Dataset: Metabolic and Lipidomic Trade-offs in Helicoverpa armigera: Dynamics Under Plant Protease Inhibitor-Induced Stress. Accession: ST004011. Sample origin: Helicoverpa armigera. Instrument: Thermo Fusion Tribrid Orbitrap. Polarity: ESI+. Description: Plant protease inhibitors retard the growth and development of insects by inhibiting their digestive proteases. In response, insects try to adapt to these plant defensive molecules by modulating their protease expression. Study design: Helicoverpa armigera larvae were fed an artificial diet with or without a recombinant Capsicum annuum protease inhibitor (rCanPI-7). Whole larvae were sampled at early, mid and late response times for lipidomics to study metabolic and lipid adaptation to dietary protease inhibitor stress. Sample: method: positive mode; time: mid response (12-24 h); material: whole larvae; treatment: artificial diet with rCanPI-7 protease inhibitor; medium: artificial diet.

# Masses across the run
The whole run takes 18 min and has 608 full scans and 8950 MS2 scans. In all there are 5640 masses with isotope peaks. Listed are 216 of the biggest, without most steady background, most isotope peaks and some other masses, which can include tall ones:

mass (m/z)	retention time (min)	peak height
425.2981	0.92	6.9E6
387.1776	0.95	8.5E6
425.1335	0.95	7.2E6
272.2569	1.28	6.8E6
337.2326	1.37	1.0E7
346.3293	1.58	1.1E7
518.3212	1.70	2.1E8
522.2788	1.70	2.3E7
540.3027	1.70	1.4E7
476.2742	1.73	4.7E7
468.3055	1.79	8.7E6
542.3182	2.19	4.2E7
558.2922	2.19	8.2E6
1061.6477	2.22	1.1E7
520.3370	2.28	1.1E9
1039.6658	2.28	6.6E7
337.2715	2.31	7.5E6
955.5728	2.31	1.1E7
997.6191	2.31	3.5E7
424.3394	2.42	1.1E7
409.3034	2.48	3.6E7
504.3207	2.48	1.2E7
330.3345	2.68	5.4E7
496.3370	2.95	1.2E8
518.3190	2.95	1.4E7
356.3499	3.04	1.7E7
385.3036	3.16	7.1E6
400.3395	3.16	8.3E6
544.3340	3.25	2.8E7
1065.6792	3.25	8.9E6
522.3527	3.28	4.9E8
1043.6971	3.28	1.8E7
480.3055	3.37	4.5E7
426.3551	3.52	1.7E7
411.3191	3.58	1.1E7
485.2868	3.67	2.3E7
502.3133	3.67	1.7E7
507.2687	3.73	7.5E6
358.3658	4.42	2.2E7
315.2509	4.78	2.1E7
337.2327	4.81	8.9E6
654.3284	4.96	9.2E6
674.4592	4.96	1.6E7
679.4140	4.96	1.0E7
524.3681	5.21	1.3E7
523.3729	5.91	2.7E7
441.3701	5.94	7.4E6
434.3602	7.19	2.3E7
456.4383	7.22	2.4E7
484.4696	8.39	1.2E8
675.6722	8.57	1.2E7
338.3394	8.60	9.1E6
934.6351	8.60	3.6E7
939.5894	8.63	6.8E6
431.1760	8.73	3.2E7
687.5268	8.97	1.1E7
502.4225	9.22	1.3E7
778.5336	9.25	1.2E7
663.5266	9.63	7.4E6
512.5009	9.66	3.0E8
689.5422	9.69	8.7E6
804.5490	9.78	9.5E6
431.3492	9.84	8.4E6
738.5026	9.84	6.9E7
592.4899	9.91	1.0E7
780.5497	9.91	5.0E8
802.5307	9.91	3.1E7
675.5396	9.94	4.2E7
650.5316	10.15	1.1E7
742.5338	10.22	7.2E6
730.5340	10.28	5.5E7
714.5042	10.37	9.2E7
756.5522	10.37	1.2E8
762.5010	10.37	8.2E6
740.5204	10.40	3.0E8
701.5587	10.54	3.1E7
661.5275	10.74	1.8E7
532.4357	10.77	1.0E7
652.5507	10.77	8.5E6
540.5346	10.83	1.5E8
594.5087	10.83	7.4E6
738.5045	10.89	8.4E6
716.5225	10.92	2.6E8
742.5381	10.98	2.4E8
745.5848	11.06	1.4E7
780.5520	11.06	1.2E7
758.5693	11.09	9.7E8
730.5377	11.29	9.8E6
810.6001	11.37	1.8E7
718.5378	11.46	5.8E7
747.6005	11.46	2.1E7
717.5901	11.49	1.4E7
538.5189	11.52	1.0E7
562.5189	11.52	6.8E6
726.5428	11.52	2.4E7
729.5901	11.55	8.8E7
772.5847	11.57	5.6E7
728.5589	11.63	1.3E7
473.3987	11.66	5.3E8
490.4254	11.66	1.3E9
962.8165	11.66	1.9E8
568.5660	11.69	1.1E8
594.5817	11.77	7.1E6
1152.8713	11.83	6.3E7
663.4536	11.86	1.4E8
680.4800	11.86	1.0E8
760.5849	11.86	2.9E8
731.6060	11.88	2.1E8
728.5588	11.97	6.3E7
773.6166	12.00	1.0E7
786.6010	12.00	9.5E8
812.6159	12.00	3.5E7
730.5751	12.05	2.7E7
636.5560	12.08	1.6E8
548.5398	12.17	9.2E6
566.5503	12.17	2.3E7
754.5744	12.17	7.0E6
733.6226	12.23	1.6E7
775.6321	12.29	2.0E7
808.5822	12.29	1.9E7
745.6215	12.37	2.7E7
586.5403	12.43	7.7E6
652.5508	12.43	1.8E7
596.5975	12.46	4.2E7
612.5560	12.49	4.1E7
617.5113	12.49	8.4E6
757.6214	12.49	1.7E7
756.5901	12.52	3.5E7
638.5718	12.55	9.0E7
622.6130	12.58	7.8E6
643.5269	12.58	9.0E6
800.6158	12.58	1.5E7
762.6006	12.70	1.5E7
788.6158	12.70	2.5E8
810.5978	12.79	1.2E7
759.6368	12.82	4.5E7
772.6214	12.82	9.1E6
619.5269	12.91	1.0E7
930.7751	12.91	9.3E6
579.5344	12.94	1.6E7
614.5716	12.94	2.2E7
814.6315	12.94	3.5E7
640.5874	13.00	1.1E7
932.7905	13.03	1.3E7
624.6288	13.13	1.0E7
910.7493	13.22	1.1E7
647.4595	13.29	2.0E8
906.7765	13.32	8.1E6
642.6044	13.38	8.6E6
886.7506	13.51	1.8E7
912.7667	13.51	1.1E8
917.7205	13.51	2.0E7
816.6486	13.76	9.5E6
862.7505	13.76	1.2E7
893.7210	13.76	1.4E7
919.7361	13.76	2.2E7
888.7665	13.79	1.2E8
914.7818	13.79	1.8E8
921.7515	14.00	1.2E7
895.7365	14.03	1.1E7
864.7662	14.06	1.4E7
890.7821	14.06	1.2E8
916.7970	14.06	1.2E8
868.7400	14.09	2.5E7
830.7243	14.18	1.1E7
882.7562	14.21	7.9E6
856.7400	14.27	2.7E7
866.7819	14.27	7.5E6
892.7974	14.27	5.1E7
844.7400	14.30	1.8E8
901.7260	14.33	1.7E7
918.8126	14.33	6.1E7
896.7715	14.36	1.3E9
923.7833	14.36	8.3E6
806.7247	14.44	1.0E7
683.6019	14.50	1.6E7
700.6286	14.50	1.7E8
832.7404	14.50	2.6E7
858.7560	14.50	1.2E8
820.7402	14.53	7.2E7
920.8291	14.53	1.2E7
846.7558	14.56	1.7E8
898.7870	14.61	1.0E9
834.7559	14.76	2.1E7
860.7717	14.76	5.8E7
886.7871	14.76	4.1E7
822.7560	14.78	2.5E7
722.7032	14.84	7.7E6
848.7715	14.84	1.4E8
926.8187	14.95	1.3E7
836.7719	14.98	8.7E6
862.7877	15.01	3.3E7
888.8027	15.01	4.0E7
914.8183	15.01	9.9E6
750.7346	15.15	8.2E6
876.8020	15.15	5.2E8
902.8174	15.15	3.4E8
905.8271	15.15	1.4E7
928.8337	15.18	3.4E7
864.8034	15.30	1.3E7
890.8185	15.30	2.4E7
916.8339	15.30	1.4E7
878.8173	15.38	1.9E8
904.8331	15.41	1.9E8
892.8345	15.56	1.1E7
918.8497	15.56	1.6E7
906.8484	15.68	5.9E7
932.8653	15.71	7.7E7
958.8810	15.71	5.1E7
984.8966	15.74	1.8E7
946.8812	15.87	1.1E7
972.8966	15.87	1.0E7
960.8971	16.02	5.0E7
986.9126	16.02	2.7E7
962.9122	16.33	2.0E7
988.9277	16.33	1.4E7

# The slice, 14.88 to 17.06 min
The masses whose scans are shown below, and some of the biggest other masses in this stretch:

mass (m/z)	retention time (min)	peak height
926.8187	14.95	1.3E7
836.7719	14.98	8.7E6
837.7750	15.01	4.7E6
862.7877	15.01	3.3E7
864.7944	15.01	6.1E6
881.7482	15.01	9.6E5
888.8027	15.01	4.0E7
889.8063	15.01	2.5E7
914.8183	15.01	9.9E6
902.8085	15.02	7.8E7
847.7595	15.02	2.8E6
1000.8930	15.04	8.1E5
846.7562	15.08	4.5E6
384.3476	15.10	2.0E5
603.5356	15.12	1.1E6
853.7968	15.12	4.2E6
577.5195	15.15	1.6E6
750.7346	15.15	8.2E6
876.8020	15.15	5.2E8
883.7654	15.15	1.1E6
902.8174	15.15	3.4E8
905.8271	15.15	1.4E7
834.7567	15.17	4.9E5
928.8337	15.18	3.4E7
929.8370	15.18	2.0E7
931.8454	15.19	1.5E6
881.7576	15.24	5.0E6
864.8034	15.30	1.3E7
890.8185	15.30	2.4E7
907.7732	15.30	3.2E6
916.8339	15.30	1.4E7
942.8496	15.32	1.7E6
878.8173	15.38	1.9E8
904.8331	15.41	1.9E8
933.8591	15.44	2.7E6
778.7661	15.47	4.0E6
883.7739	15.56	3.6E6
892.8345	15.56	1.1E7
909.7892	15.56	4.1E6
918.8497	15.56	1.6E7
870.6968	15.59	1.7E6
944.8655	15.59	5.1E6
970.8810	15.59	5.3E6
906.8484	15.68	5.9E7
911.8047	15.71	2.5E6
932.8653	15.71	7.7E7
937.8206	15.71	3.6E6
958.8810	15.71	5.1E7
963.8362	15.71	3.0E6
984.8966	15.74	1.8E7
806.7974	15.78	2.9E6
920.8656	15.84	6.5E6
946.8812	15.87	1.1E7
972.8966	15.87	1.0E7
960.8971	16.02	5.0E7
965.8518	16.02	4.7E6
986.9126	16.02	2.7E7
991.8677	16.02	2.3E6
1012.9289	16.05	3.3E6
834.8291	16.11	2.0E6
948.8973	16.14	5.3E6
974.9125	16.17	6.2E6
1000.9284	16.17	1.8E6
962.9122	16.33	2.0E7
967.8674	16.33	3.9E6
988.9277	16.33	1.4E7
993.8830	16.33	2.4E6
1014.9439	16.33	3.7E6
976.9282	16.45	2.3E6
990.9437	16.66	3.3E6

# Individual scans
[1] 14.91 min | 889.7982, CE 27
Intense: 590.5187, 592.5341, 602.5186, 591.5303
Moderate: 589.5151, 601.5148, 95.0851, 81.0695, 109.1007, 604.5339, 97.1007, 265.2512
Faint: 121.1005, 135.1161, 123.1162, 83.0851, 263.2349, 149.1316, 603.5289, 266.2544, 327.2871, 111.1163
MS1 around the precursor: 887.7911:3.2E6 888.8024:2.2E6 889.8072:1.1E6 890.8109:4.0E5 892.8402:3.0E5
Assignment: Tentative composition C55H105N2O6+. This ion alone may not settle the call.
Peaks:
327.2871 = C20H39O3+
265.2512 = C18H33O+
263.2349 = C18H31O+
149.1316 = C11H17+
135.1161 = C10H15+
123.1162 = C9H15+
121.1005 = C9H13+
111.1163 = C8H15+
109.1007 = C8H13+
97.1007 = C7H13+
95.0851 = C7H11+
83.0851 = C6H11+
81.0695 = C6H9+

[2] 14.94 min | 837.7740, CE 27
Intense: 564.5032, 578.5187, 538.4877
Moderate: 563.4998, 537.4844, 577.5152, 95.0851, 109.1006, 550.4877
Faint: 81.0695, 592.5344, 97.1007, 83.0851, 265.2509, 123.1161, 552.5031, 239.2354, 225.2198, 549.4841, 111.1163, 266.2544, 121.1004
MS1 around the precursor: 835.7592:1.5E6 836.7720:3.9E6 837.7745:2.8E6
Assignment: Tentative composition C52H102NO6+.

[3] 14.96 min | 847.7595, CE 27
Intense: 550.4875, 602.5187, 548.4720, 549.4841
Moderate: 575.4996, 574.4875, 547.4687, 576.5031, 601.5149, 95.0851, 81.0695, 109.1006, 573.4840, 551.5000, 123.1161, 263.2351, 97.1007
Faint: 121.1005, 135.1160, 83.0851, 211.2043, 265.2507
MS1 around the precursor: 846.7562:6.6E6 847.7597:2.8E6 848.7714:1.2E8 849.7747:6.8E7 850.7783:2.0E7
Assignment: Tentative composition C53H100NO6+.

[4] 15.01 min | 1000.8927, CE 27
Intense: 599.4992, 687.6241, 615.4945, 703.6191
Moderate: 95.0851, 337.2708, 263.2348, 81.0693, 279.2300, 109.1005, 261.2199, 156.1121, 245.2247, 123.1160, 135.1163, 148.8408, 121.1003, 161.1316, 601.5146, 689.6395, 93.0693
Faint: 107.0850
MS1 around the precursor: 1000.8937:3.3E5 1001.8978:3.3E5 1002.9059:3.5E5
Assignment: Tentative composition C63H118NO7+.
Peaks:
703.6191 = C45H83O5+
689.6395 = C45H85O4+
687.6241 = C45H83O4+
615.4945 = C39H67O5+
601.5146 = C39H69O4+
599.4992 = C39H67O4+
337.2708 = C21H37O3+
279.2300 = C18H31O2+
263.2348 = C18H31O+
261.2199 = C18H29O+
245.2247 = C18H29+
161.1316 = C12H17+
135.1163 = C10H15+
123.1160 = C9H15+
121.1003 = C9H13+
109.1005 = C8H13+
107.0850 = C8H11+
95.0851 = C7H11+
93.0693 = C7H9+
81.0693 = C6H9+

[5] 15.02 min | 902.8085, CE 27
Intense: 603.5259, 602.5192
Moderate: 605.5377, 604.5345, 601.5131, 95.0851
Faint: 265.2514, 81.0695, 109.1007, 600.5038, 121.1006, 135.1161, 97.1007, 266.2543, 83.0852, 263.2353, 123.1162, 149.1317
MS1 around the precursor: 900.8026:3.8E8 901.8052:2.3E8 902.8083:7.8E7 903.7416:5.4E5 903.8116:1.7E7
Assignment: Composition C57H108NO6+; not identified further. A better scan would help confirm this.
Peaks:
603.5259 = C39H71O4+
601.5131 = C39H69O4+
265.2514 = C18H33O+
263.2353 = C18H31O+
149.1317 = C11H17+
135.1161 = C10H15+
123.1162 = C9H15+
121.1006 = C9H13+
109.1007 = C8H13+
97.1007 = C7H13+
95.0851 = C7H11+
83.0852 = C6H11+
81.0695 = C6H9+

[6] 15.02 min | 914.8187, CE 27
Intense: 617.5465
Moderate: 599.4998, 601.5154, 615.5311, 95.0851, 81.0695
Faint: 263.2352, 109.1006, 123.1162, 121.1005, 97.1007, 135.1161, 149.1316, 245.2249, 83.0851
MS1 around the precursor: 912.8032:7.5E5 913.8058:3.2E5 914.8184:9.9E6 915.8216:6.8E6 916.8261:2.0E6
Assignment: Ion C58H108NO6+, likely [M+NH4]+ of C58H104O6; structure open. Class: Glycerolipids.
Peaks:
617.5465 = C40H73O4+
615.5311 = C40H71O4+
601.5154 = C39H69O4+
599.4998 = C39H67O4+
263.2352 = C18H31O+
245.2249 = C18H29+
149.1316 = C11H17+
135.1161 = C10H15+
123.1162 = C9H15+
121.1005 = C9H13+
109.1006 = C8H13+
97.1007 = C7H13+
95.0851 = C7H11+
83.0851 = C6H11+
81.0695 = C6H9+

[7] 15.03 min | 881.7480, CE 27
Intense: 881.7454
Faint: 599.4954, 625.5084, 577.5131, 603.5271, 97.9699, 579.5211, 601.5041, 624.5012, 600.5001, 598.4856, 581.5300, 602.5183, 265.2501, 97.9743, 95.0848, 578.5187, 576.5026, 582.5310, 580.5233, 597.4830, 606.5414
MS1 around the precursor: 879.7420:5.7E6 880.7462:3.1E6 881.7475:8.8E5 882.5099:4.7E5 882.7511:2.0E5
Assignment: Ion C55H102NaO6+, likely [M+Na]+ of C55H102O6; structure open. Class: Glycerolipids. A better scan would help confirm this.
Peaks:
881.7454 = C55H102NaO6+ precursor
625.5084 = C39H70NaO4+
597.4830 = C37H66NaO4+
95.0848 = C7H11+

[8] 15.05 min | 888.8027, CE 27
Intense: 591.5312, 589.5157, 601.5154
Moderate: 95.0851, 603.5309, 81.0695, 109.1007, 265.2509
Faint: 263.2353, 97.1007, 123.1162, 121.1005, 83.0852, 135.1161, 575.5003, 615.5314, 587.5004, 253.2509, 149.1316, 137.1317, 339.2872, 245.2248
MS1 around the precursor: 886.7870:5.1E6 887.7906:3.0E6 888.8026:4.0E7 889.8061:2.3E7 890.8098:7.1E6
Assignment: Tentative composition C56H106NO6+.
Peaks:
615.5314 = C40H71O4+
603.5309 = C39H71O4+
601.5154 = C39H69O4+
591.5312 = C38H71O4+
589.5157 = C38H69O4+
587.5004 = C38H67O4+
575.5003 = C37H67O4+
339.2872 = C21H39O3+
265.2509 = C18H33O+
263.2353 = C18H31O+
253.2509 = C17H33O+
245.2248 = C18H29+
149.1316 = C11H17+
137.1317 = C10H17+
135.1161 = C10H15+
123.1162 = C9H15+
121.1005 = C9H13+
109.1007 = C8H13+
97.1007 = C7H13+
95.0851 = C7H11+
83.0852 = C6H11+
81.0695 = C6H9+

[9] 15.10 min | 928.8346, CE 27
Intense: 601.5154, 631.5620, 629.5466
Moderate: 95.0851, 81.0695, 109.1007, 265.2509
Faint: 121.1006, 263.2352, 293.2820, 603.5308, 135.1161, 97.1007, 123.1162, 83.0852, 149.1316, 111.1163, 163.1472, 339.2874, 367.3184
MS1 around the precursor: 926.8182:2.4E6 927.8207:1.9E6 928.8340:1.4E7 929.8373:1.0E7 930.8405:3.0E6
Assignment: Tentative composition C59H110NO6+.
Peaks:
631.5620 = C41H75O4+
629.5466 = C41H73O4+
603.5308 = C39H71O4+
601.5154 = C39H69O4+
367.3184 = C23H43O3+
339.2874 = C21H39O3+
293.2820 = C20H37O+
265.2509 = C18H33O+
263.2352 = C18H31O+
163.1472 = C12H19+
149.1316 = C11H17+
135.1161 = C10H15+
123.1162 = C9H15+
121.1006 = C9H13+
111.1163 = C8H15+
109.1007 = C8H13+
97.1007 = C7H13+
95.0851 = C7H11+
83.0852 = C6H11+
81.0695 = C6H9+

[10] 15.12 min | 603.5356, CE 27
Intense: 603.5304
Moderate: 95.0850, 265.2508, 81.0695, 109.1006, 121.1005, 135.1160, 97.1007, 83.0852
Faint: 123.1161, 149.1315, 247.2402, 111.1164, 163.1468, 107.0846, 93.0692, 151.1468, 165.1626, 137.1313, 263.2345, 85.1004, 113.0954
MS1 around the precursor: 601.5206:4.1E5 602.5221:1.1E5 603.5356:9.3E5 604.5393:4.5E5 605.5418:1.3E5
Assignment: Ion C39H71O4+, likely [M+H-H2O]+ of C39H72O5; structure open. Class: Glycerolipids.
Peaks:
603.5304 = C39H71O4+ precursor
265.2508 = C18H33O+
263.2345 = C18H31O+
247.2402 = C18H31+
165.1626 = C12H21+
163.1468 = C12H19+
151.1468 = C11H19+
149.1315 = C11H17+
137.1313 = C10H17+
135.1160 = C10H15+
123.1161 = C9H15+
121.1005 = C9H13+
113.0954 = C7H13O+
111.1164 = C8H15+
109.1006 = C8H13+
107.0846 = C8H11+
97.1007 = C7H13+
95.0850 = C7H11+
93.0692 = C7H9+
85.1004 = C6H13+
83.0852 = C6H11+
81.0695 = C6H9+

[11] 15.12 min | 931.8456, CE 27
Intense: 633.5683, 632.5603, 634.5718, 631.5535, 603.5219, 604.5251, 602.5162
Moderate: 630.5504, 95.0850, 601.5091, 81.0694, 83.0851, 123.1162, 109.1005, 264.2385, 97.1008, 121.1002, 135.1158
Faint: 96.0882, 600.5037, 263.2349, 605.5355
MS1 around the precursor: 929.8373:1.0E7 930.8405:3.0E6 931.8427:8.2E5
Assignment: Composition C58H111N2O6+; not identified further. This ion alone may not settle the call.
Peaks:
634.5718 = C40H76NO4+
633.5683 = C36H77N2O6+
632.5603 = C40H74NO4+
631.5535 = C36H75N2O6+
604.5251 = C38H70NO4+
603.5219 = C34H71N2O6+
602.5162 = C38H68NO4+
263.2349 = C18H31O+
135.1158 = C10H15+
123.1162 = C9H15+
121.1002 = C9H13+
109.1005 = C8H13+
97.1008 = C7H13+
95.0850 = C7H11+
83.0851 = C6H11+
81.0694 = C6H9+

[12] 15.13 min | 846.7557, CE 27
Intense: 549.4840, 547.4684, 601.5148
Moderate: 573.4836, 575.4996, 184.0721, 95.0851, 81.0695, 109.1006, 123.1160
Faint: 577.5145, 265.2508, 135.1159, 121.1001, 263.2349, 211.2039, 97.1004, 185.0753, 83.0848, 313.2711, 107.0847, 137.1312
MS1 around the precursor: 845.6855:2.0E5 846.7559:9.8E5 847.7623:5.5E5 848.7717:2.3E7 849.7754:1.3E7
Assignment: Ion C53H100NO6+, likely [M+NH4]+ of C53H96O6; structure open.
Peaks:
601.5148 = C39H69O4+
577.5145 = C37H69O4+
575.4996 = C37H67O4+
573.4836 = C37H65O4+
549.4840 = C35H65O4+
547.4684 = C35H63O4+
313.2711 = C19H37O3+
265.2508 = C18H33O+
263.2349 = C18H31O+
211.2039 = C14H27O+
137.1312 = C10H17+
135.1159 = C10H15+
123.1160 = C9H15+
121.1001 = C9H13+
109.1006 = C8H13+
107.0847 = C8H11+
97.1004 = C7H13+
95.0851 = C7H11+
83.0848 = C6H11+
81.0695 = C6H9+

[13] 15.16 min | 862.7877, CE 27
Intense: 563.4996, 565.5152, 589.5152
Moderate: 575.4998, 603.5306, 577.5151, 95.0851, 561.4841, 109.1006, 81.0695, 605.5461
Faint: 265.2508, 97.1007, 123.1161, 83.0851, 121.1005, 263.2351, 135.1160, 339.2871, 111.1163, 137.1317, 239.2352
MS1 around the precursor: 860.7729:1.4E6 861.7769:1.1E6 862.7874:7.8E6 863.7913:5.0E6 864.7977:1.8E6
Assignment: Tentative composition C54H104NO6+.
Peaks:
605.5461 = C39H73O4+
603.5306 = C39H71O4+
589.5152 = C38H69O4+
577.5151 = C37H69O4+
575.4998 = C37H67O4+
565.5152 = C36H69O4+
563.4996 = C36H67O4+
561.4841 = C36H65O4+
339.2871 = C21H39O3+
265.2508 = C18H33O+
263.2351 = C18H31O+
239.2352 = C16H31O+
137.1317 = C10H17+
135.1160 = C10H15+
123.1161 = C9H15+
121.1005 = C9H13+
111.1163 = C8H15+
109.1006 = C8H13+
97.1007 = C7H13+
95.0851 = C7H11+
83.0851 = C6H11+
81.0695 = C6H9+

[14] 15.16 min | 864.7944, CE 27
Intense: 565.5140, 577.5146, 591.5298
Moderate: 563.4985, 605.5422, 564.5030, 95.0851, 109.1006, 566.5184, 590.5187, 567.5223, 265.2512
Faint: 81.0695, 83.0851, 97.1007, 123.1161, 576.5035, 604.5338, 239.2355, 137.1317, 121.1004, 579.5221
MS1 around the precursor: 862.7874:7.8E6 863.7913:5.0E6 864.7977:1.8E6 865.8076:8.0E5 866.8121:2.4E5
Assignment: Ion C54H106NO6+, likely [M+NH4]+ of C54H102O6; structure open. Class: Glycerolipids.
Peaks:
605.5422 = C39H73O4+
591.5298 = C38H71O4+
577.5146 = C37H69O4+
565.5140 = C36H69O4+
563.4985 = C36H67O4+
265.2512 = C18H33O+
239.2355 = C16H31O+
137.1317 = C10H17+
123.1161 = C9H15+
121.1004 = C9H13+
109.1006 = C8H13+
97.1007 = C7H13+
95.0851 = C7H11+
83.0851 = C6H11+
81.0695 = C6H9+

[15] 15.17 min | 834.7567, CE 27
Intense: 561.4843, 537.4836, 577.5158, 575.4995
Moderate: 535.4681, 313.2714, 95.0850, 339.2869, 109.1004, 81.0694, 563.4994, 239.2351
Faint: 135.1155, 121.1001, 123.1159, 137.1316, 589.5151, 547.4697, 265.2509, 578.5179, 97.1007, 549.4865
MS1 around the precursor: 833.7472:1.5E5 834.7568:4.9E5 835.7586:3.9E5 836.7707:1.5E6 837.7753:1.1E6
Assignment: Ion C52H100NO6+, likely [M+NH4]+ of C52H96O6; structure open. Class: Glycerolipids.
Peaks:
589.5151 = C38H69O4+
577.5158 = C37H69O4+
575.4995 = C37H67O4+
563.4994 = C36H67O4+
561.4843 = C36H65O4+
549.4865 = C35H65O4+
547.4697 = C35H63O4+
537.4836 = C34H65O4+
535.4681 = C34H63O4+
339.2869 = C21H39O3+
313.2714 = C19H37O3+
265.2509 = C18H33O+
239.2351 = C16H31O+
137.1316 = C10H17+
135.1155 = C10H15+
123.1159 = C9H15+
121.1001 = C9H13+
109.1004 = C8H13+
97.1007 = C7H13+
95.0850 = C7H11+
81.0694 = C6H9+

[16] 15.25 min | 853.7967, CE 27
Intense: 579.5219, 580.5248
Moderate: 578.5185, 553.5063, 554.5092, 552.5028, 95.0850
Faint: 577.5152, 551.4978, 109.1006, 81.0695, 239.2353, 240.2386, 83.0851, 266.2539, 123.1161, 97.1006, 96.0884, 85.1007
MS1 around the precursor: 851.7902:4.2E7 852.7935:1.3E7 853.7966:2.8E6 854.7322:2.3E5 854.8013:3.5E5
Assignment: Composition C52H105N2O6+; not identified further. This ion alone may not settle the call.
Peaks:
580.5248 = C36H70NO4+
577.5152 = C32H69N2O6+
554.5092 = C34H68NO4+
551.4978 = C35H67O4+
239.2353 = C16H31O+
123.1161 = C9H15+
109.1006 = C8H13+
97.1006 = C7H13+
95.0850 = C7H11+
85.1007 = C6H13+
83.0851 = C6H11+
81.0695 = C6H9+

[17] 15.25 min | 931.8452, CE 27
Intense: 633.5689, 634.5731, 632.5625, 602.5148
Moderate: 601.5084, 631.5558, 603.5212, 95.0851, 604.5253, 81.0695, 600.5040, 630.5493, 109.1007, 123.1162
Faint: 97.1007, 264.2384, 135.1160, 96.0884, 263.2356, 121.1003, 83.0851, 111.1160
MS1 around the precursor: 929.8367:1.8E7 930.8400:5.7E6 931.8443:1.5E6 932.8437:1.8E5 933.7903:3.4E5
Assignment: Composition C58H111N2O6+; not identified further. This ion alone may not settle the call.
Peaks:
634.5731 = C40H76NO4+
633.5689 = C36H77N2O6+
632.5625 = C40H74NO4+
604.5253 = C38H70NO4+
602.5148 = C38H68NO4+
601.5084 = C34H69N2O6+
263.2356 = C18H31O+
135.1160 = C10H15+
123.1162 = C9H15+
121.1003 = C9H13+
111.1160 = C8H15+
109.1007 = C8H13+
97.1007 = C7H13+
95.0851 = C7H11+
83.0851 = C6H11+
81.0695 = C6H9+

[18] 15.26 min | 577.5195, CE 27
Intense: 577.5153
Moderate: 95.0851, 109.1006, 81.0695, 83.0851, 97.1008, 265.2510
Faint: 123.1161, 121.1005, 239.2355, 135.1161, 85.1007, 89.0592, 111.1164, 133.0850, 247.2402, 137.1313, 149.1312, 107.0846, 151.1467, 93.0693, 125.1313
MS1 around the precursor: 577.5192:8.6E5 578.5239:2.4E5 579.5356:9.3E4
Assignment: Ion C37H69O4+, likely [M+H-H2O]+ of C37H70O5; structure open.
Peaks:
577.5153 = C37H69O4+ precursor
265.2510 = C18H33O+
247.2402 = C18H31+
239.2355 = C16H31O+
151.1467 = C11H19+
149.1312 = C11H17+
137.1313 = C10H17+
135.1161 = C10H15+
125.1313 = C9H17+
123.1161 = C9H15+
121.1005 = C9H13+
111.1164 = C8H15+
109.1006 = C8H13+
107.0846 = C8H11+
97.1008 = C7H13+
95.0851 = C7H11+
93.0693 = C7H9+
85.1007 = C6H13+
83.0851 = C6H11+
81.0695 = C6H9+

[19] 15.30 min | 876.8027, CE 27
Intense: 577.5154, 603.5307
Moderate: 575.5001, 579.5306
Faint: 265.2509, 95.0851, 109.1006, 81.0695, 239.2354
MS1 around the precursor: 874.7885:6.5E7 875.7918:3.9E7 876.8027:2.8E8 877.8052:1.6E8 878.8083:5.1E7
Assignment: Ion C55H106NO6+, likely [M+NH4]+ of C55H102O6; structure open. Class: Glycerolipids.
Peaks:
603.5307 = C39H71O4+
579.5306 = C37H71O4+
577.5154 = C37H69O4+
575.5001 = C37H67O4+
265.2509 = C18H33O+
239.2354 = C16H31O+
109.1006 = C8H13+
95.0851 = C7H11+
81.0695 = C6H9+

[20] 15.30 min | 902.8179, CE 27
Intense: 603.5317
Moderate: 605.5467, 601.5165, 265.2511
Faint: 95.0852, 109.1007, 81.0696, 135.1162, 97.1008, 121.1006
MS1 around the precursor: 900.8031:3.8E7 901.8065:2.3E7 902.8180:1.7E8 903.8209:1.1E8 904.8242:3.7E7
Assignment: Ion C57H108NO6+, likely [M+NH4]+ of C57H104O6; structure open. Class: Glycerolipids.
Peaks:
605.5467 = C39H73O4+
603.5317 = C39H71O4+
601.5165 = C39H69O4+
265.2511 = C18H33O+
135.1162 = C10H15+
121.1006 = C9H13+
109.1007 = C8H13+
97.1008 = C7H13+
95.0852 = C7H11+
81.0696 = C6H9+

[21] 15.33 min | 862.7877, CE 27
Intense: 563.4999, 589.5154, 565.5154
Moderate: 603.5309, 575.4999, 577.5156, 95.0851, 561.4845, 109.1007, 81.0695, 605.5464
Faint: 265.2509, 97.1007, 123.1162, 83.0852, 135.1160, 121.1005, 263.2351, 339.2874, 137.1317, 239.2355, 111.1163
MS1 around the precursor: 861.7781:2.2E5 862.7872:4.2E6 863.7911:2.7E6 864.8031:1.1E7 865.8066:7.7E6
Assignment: Ion C54H104NO6+, likely [M+NH4]+ of C54H100O6; structure open. Class: Glycerolipids.
Peaks:
605.5464 = C39H73O4+
603.5309 = C39H71O4+
589.5154 = C38H69O4+
577.5156 = C37H69O4+
575.4999 = C37H67O4+
565.5154 = C36H69O4+
563.4999 = C36H67O4+
561.4845 = C36H65O4+
339.2874 = C21H39O3+
265.2509 = C18H33O+
263.2351 = C18H31O+
239.2355 = C16H31O+
137.1317 = C10H17+
135.1160 = C10H15+
123.1162 = C9H15+
121.1005 = C9H13+
111.1163 = C8H15+
109.1007 = C8H13+
97.1007 = C7H13+
95.0851 = C7H11+
83.0852 = C6H11+
81.0695 = C6H9+

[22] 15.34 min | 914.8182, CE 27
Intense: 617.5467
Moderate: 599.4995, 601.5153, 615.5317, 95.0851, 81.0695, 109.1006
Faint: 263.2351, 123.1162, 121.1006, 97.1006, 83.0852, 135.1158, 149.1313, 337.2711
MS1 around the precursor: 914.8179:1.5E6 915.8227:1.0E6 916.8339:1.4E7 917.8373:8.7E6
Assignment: Ion C58H108NO6+, likely [M+NH4]+ of C58H104O6; structure open.
Peaks:
617.5467 = C40H73O4+
615.5317 = C40H71O4+
601.5153 = C39H69O4+
599.4995 = C39H67O4+
337.2711 = C21H37O3+
263.2351 = C18H31O+
149.1313 = C11H17+
135.1158 = C10H15+
123.1162 = C9H15+
121.1006 = C9H13+
109.1006 = C8H13+
97.1006 = C7H13+
95.0851 = C7H11+
83.0852 = C6H11+
81.0695 = C6H9+

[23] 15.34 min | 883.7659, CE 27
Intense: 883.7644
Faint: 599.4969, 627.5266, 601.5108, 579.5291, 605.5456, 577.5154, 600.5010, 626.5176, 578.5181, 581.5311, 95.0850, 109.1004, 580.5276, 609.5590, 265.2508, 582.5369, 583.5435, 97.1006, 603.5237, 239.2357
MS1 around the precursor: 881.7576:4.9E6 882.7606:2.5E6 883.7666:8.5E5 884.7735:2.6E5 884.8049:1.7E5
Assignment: Ion C55H104NaO6+, likely [M+Na]+ of C55H104O6; structure open. Class: Glycerolipids.
Peaks:
883.7644 = C55H104NaO6+ precursor
627.5266 = C39H72NaO4+
609.5590 = C40H74NaO2+
603.5237 = C37H72NaO4+
599.4969 = C37H68NaO4+
239.2357 = C16H31O+
109.1004 = C8H13+
97.1006 = C7H13+
95.0850 = C7H11+

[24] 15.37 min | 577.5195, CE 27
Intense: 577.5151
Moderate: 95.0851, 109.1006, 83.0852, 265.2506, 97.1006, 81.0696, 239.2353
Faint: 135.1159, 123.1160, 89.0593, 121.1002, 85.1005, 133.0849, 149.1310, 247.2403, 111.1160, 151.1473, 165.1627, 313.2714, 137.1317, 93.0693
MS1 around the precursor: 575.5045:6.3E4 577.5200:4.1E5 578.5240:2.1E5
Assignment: Ion C37H69O4+, likely [M+H-H2O]+ of C37H70O5; structure open.
Peaks:
577.5151 = C37H69O4+ precursor
313.2714 = C19H37O3+
265.2506 = C18H33O+
247.2403 = C18H31+
239.2353 = C16H31O+
165.1627 = C12H21+
151.1473 = C11H19+
149.1310 = C11H17+
137.1317 = C10H17+
135.1159 = C10H15+
123.1160 = C9H15+
121.1002 = C9H13+
111.1160 = C8H15+
109.1006 = C8H13+
97.1006 = C7H13+
95.0851 = C7H11+
93.0693 = C7H9+
85.1005 = C6H13+
83.0852 = C6H11+
81.0696 = C6H9+

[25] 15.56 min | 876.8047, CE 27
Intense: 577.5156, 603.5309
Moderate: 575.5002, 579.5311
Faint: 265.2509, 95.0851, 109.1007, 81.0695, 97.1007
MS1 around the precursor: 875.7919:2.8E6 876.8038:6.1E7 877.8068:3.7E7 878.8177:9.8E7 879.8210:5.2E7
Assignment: Ion C55H106NO6+, likely [M+NH4]+ of C55H102O6; structure open.
Peaks:
603.5309 = C39H71O4+
579.5311 = C37H71O4+
577.5156 = C37H69O4+
575.5002 = C37H67O4+
265.2509 = C18H33O+
109.1007 = C8H13+
97.1007 = C7H13+
95.0851 = C7H11+
81.0695 = C6H9+

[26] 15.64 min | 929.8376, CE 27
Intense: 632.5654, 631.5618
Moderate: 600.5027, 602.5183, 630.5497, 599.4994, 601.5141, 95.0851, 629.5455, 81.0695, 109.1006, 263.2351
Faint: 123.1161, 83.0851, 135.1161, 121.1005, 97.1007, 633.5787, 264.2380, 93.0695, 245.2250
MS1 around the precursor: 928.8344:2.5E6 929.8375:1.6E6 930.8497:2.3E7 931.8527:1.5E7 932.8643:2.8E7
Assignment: Composition C59H110NO6+; not identified further. Class: Glycerolipids. What was isolated is the M+1 isotope of that ion.

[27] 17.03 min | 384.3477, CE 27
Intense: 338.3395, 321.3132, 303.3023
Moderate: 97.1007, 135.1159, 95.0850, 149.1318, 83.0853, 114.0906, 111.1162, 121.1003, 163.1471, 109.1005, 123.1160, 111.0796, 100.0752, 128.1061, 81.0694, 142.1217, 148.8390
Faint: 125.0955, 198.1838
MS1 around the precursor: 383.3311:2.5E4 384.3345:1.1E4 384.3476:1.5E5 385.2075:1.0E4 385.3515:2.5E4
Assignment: Ion C23H46NO3+, likely [M+H]+ of C23H45NO3; structure open.
Peaks:
338.3395 = C22H44NO+ (CH2O2 lost)
321.3132 = C22H41O+ (CH5NO2 lost)
303.3023 = C22H39+
198.1838 = C12H24NO+
163.1471 = C12H19+
149.1318 = C11H17+
142.1217 = C8H16NO+
135.1159 = C10H15+
128.1061 = C7H14NO+
125.0955 = C8H13O+
123.1160 = C9H15+
121.1003 = C9H13+
114.0906 = C6H12NO+
111.1162 = C8H15+
111.0796 = C7H11O+
109.1005 = C8H13+
100.0752 = C5H10NO+
97.1007 = C7H13+
95.0850 = C7H11+
83.0853 = C6H11+
81.0694 = C6H9+
Chance of each structure for C23H45NO3 [M+H]+:
23-amino-23-oxotricosanoic acid, NC(=O)CCCCCCCCCCCCCCCCCCCCCC(=O)O (14%)
not listed (86%)

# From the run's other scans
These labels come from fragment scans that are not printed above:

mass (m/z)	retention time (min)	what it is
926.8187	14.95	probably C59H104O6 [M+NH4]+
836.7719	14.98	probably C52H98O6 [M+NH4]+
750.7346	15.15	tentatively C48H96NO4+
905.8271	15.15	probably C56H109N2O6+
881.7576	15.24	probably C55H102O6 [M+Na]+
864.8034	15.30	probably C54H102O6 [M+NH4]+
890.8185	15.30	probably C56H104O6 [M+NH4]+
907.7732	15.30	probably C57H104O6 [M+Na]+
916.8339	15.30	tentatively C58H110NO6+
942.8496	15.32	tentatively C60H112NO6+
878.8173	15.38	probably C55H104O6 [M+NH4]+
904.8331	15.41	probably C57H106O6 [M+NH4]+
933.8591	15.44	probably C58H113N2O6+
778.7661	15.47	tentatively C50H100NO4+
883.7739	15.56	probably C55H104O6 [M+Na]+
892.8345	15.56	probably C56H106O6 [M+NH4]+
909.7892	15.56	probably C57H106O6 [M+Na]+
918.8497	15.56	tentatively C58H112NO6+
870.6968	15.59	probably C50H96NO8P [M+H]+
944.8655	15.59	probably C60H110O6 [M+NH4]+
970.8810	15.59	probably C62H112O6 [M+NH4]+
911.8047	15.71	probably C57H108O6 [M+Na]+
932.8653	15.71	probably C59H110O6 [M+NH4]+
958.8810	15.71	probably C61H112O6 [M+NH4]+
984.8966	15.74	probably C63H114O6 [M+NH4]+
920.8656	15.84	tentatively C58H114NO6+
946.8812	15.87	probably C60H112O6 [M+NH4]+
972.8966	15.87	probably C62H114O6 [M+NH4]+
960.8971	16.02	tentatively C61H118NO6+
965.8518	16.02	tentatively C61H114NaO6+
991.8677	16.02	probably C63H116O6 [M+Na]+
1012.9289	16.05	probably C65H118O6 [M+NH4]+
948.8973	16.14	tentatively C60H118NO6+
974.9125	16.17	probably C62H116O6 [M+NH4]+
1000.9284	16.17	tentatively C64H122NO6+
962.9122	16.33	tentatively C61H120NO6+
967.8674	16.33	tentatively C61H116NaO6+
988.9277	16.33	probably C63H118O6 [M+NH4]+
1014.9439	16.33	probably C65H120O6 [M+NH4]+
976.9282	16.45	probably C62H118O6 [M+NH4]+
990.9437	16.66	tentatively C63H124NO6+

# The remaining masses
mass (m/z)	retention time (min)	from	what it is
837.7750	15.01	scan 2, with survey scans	probably an isotope peak of 836.7719
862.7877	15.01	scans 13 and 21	probably C54H100O6 [M+NH4]+
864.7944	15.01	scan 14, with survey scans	probably an isotope peak of 862.7877, and not the ion that its scan alone suggests
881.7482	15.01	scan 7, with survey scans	probably an isotope peak of 879.7419, and not the ion that its scan alone suggests
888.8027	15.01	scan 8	tentatively C56H106NO6+
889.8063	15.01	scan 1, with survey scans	probably an isotope peak of 888.8027, and not the ion that its scan alone suggests
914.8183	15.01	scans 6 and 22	probably C58H104O6 [M+NH4]+
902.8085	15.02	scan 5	probably C57H108NO6+
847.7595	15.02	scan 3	perhaps an isotope peak of C53H100NO6+
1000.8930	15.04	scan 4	tentatively C63H118NO7+
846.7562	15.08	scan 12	probably C53H96O6 [M+NH4]+
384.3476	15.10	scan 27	probably C23H45NO3 [M+H]+
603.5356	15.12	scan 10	probably C39H72O5 [M+H-H2O]+
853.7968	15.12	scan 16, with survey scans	probably an isotope peak of 850.7871, and not the ion that its scan alone suggests
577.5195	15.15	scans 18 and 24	probably C37H70O5 [M+H-H2O]+
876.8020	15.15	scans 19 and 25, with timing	probably [M+NH4]+ of the molecule that gives 881.7576 (C55H102O6)
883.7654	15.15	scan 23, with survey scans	probably an isotope peak of 881.7576, and not the ion that its scan alone suggests
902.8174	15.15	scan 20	probably C57H104O6 [M+NH4]+
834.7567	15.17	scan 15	probably C52H96O6 [M+NH4]+
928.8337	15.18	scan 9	tentatively C59H110NO6+
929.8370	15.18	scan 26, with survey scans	probably an isotope peak of 928.8337
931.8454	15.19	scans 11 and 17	probably C58H111N2O6+
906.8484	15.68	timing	probably [M+NH4]+ of the molecule that gives 911.8047 (C57H108O6)
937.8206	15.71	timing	probably [M+Na]+ of the molecule that gives 932.8653 (C59H110O6)
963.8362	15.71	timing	probably [M+Na]+ of the molecule that gives 958.8810 (C61H112O6)
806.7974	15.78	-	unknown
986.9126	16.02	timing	probably [M+NH4]+ of the molecule that gives 991.8677 (C63H116O6)
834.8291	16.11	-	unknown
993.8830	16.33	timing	probably [M+Na]+ of the molecule that gives 988.9277 (C63H118O6)

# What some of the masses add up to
- At 15.24 min, 2 masses probably come from one molecule, C55H102O6: 881.7576 [M+Na]+ and 876.8020 [M+NH4]+.
- At 15.71 min, 2 masses probably come from one molecule, C59H110O6: 932.8653 [M+NH4]+ and 937.8206 [M+Na]+.
- At 15.71 min, 2 masses probably come from one molecule, C61H112O6: 958.8810 [M+NH4]+ and 963.8362 [M+Na]+.
- At 15.71 min, 2 masses probably come from one molecule, C57H108O6: 911.8047 [M+Na]+ and 906.8484 [M+NH4]+.
- At 16.02 min, 2 masses probably come from one molecule, C63H116O6: 991.8677 [M+Na]+ and 986.9126 [M+NH4]+.
- At 16.33 min, 2 masses probably come from one molecule, C63H118O6: 988.9277 [M+NH4]+ and 993.8830 [M+Na]+.